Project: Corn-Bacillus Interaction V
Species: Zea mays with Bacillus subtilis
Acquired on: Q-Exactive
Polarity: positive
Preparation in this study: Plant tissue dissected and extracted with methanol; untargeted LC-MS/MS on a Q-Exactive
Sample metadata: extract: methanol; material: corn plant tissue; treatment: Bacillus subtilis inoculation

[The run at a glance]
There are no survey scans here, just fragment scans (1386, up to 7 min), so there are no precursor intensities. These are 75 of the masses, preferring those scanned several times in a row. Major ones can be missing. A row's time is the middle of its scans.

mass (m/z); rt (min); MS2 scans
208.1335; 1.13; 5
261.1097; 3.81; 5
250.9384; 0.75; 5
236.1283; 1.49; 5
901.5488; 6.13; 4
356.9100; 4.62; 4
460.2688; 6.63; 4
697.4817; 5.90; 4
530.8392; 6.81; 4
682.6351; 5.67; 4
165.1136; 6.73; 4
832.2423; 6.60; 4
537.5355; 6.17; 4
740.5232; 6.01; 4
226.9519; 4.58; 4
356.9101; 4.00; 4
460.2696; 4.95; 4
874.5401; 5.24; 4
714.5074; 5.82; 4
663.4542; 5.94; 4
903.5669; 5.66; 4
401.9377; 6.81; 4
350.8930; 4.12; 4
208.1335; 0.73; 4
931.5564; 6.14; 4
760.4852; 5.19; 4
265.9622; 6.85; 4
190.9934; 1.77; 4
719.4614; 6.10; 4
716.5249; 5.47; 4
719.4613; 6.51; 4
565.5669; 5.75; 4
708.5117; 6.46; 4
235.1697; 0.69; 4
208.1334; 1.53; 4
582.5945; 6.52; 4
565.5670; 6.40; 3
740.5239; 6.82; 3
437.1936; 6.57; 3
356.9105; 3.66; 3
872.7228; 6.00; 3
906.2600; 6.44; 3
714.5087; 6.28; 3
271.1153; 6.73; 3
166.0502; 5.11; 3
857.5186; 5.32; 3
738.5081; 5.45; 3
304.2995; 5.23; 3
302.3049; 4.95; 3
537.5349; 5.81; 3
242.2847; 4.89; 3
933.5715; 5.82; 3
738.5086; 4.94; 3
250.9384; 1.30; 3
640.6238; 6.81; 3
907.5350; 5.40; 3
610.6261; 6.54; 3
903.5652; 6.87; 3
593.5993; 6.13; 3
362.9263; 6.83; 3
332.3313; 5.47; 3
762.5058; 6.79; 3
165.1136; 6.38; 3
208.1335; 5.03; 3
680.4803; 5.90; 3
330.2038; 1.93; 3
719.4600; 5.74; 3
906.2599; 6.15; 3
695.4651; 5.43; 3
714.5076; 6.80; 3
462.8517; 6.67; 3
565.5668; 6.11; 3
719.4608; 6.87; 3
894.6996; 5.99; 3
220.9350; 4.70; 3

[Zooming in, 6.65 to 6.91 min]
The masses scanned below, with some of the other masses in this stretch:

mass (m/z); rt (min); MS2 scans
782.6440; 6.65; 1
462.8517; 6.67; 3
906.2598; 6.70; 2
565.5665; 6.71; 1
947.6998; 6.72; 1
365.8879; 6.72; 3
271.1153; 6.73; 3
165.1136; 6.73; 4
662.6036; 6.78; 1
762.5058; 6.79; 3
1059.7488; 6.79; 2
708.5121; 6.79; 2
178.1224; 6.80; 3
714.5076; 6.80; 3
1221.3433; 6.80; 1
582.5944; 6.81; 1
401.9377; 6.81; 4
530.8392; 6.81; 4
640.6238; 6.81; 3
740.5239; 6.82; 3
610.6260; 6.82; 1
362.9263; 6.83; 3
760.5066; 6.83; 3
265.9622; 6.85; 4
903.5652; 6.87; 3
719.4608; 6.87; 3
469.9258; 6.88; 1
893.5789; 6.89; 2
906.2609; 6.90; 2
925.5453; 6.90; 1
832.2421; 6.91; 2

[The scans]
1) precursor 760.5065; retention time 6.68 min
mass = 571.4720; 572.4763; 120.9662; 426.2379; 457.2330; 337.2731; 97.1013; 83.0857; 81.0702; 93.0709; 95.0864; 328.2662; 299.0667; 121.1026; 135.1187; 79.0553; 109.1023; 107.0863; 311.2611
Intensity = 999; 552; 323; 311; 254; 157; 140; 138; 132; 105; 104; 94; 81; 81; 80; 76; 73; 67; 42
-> No formula scored well. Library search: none.

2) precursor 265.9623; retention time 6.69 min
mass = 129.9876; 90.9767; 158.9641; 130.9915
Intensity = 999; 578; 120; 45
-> Reads as inorganic or metal-containing ion.

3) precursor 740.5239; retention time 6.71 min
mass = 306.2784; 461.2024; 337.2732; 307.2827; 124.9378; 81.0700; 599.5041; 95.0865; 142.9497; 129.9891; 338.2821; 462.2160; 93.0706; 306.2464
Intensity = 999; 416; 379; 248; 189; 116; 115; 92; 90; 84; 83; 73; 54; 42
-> Likely formula C41H74NO8P ([M+H]+, ion C41H75NO8P+).
Assigned peaks:
  81.0700 C6H9+
  93.0706 C7H9+
  95.0865 C7H11+
  306.2784 C20H36NO+
  337.2732 C21H37O3+
  338.2821 C17H41NO3P+
  599.5041 C39H67O4+

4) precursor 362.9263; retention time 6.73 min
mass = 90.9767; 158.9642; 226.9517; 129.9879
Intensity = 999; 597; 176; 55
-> Reads as salt cluster ion.

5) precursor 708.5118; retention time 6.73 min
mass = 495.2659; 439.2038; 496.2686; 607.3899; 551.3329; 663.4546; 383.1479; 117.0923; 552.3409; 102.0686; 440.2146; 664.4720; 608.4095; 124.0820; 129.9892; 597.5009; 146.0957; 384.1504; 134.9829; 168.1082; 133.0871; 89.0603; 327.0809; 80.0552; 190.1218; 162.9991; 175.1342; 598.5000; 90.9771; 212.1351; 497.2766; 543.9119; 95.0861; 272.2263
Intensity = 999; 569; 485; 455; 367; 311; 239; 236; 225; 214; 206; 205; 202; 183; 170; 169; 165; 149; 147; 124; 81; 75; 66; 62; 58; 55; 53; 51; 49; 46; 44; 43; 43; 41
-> Neutral losses: C2H7N to 663.4546. No formula scored well. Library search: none.

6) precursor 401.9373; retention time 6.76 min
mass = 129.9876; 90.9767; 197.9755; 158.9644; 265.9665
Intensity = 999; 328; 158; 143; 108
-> Reads as inorganic or metal-containing ion.

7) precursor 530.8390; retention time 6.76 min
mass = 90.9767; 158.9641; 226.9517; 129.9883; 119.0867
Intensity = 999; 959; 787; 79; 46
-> Likely salt cluster ion: C5H9O12Cl2Na7K+.

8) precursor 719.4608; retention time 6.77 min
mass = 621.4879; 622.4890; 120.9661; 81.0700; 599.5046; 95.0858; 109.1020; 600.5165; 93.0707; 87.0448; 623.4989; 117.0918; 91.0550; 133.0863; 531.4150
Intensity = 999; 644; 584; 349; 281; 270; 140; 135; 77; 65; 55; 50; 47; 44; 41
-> No formula scored well. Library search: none.

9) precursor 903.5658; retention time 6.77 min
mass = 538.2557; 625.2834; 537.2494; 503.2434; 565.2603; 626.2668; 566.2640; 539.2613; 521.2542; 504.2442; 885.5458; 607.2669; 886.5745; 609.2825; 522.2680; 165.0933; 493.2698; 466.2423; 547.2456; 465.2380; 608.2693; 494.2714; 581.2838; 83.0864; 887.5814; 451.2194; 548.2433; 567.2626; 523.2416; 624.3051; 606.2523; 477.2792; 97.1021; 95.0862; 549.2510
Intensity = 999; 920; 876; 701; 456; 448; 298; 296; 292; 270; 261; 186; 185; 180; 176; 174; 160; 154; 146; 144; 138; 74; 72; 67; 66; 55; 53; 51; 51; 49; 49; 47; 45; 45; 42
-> Likely formula C55H74N4O7 ([M+H]+, ion C55H75N4O7+). This scan alone may not settle the call.
Possible structures for C55H74N4O7 [M+H]+ (probability):
  C=Cc1c(C)c2cc3nc(c4c5nc(cc6[nH]c(cc1[nH]2)c(C)c6CC)C(C)=C5C(=O)OC4(O)C(=O)OC)C(CCC(=O)OCC=C(C)CCCC(C)CCCC(C)CCCC(C)C)C3C 0.09
  CCC1=C(C)C2=NC1=CC1=C(C)C3=C(O)C(O)(C(=O)OC)C(=C4NC(=CC5=NC(=C2)C(C(C)=O)=C5C)C(C)C4CCC(=O)OCC=C(C)CCCC(C)CCCC(C)CCCC(C)C)C3=N1 0.05
  none of these 0.86
Assigned peaks:
  83.0864 C6H11+
  95.0862 C7H11+
  97.1021 C7H13+
  465.2380 C27H33N2O5+
  477.2792 C34H37O2+
  493.2698 C29H37N2O5+
  522.2680 C37H34N2O+•
  523.2416 C29H35N2O7+
  537.2494 C32H33N4O4+
  538.2557 C29H36N3O7+
  548.2433 C35H34NO5+
  565.2603 C36H37O6+
  566.2640 C34H36N3O5+
  606.2523 C37H36NO7+
  607.2669 C38H39O7+
  609.2825 C38H41O7+
  624.3051 C37H42N3O6+

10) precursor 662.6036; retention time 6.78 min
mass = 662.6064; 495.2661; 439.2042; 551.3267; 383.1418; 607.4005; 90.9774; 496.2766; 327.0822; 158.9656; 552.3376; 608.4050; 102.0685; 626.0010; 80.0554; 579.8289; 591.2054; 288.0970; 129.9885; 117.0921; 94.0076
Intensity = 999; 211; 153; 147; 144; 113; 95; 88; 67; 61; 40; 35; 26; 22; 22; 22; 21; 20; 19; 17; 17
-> The ion is C40H81NNaO4+. This ion alone may not settle the call.

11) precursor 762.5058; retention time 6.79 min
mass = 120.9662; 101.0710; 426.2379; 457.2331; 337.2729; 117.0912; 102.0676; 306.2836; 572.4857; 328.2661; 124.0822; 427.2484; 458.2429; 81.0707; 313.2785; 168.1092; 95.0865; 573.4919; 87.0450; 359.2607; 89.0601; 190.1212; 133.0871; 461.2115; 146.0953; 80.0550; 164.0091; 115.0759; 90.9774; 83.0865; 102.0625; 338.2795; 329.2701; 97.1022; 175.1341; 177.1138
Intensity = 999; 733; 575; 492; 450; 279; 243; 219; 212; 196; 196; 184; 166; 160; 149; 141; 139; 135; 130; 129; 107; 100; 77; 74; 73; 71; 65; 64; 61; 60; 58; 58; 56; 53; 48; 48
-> Appears at about the same time as scan 3, and together they fit one molecule, C41H74NO8P, as [M+H]+ there and [M+Na]+ here. From this scan alone: No formula scored well. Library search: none.

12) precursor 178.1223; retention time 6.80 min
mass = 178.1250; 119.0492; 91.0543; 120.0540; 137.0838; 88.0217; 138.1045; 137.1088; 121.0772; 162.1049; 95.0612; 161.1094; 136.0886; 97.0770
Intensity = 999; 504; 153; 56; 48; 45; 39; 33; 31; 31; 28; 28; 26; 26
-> Neutral losses: C3H9N to 119.0492. Candidate ion formulas, none certain: C11H16NO+ 0.64. The first would be C11H15NO as [M+H]+. If C11H16NO+: assigned product ions: 119.0492 C8H7O+, 91.0543 C7H7+. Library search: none.

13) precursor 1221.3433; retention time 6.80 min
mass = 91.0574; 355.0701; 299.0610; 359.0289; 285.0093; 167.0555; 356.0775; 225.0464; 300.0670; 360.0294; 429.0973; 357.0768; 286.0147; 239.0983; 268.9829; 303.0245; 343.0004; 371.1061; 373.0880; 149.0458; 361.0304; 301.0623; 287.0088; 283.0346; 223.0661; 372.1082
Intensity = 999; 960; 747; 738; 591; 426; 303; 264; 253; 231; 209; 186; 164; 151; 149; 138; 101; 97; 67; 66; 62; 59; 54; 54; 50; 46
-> Reads as siloxane background ion.

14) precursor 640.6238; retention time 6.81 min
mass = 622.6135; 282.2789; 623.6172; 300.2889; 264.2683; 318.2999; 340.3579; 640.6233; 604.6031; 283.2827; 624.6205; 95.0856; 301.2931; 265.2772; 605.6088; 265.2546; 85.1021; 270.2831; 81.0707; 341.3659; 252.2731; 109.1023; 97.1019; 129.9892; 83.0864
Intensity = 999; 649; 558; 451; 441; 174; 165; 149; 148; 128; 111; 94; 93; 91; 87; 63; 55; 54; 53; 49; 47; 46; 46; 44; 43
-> Likely the lipid Cer 40:0;O3 (C40H81NO4, [M+H]+).
Assigned peaks:
  81.0707 C6H9+
  83.0864 C6H11+
  85.1021 C6H13+
  95.0856 C7H11+
  97.1019 C7H13+
  264.2683 C18H34N+
  282.2789 C18H36NO+
  300.2889 C18H38NO2+
  318.2999 C18H40NO3+
  340.3579 C22H46NO+
  604.6031 C40H78NO2+ (2 H2O lost)
  622.6135 C40H80NO3+ (H2O lost)
  640.6233 C40H82NO4+ (precursor)

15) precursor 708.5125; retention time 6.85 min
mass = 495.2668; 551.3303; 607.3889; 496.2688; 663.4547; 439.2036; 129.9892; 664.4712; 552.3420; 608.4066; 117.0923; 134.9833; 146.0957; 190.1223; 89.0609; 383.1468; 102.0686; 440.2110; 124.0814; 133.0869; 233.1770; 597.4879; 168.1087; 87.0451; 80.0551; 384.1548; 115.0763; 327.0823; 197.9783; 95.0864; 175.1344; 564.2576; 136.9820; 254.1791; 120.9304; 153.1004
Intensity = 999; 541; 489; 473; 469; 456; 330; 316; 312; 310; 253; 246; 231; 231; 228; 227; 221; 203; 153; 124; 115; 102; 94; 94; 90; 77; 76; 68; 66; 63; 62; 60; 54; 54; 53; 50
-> Neutral losses: C2H7N to 663.4547. No formula scored well. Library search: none.

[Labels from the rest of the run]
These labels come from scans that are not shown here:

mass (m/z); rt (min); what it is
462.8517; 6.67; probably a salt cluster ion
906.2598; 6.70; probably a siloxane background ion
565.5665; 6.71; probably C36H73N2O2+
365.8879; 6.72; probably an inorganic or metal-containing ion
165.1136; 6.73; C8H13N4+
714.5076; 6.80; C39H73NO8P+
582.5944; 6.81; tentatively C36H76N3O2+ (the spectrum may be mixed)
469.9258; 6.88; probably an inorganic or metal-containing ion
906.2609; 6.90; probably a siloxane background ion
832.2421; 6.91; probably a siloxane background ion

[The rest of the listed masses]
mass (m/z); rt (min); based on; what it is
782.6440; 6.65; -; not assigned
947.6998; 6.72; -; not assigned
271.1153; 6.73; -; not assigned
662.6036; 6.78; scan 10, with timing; probably [M+Na]+ of the molecule that gives 640.6238 (likely Cer 40:0;O3)
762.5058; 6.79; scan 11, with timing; probably [M+Na]+ of the molecule that gives 740.5239 (C41H74NO8P)
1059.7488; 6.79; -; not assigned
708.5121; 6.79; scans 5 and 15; not assigned
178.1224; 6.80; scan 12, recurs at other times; not assigned (perhaps background, or a peak's tail)
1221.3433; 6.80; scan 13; probably a siloxane background ion
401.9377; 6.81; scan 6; probably an inorganic or metal-containing ion
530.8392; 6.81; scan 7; probably a salt cluster ion
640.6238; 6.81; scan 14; likely Cer 40:0;O3, C40H81NO4 [M+H]+
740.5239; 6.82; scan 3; probably C41H74NO8P [M+H]+
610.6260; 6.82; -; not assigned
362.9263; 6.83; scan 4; probably a salt cluster ion
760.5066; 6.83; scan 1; not assigned
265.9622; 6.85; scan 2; probably an inorganic or metal-containing ion
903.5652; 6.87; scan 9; probably C55H74N4O7 [M+H]+
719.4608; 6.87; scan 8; not assigned
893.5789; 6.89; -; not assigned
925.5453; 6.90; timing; probably [M+Na]+ of the molecule that gives 903.5652 (C55H74N4O7)

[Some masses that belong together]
- At 6.81 min, 2 masses probably come from one molecule, likely Cer 40:0;O3 (C40H81NO4): 640.6238 [M+H]+ and 662.6036 [M+Na]+.
- At 6.82 min, 2 masses probably come from one molecule, C41H74NO8P: 740.5239 [M+H]+ and 762.5058 [M+Na]+.
- At 6.87 min, 2 masses probably come from one molecule, C55H74N4O7: 903.5652 [M+H]+ and 925.5453 [M+Na]+.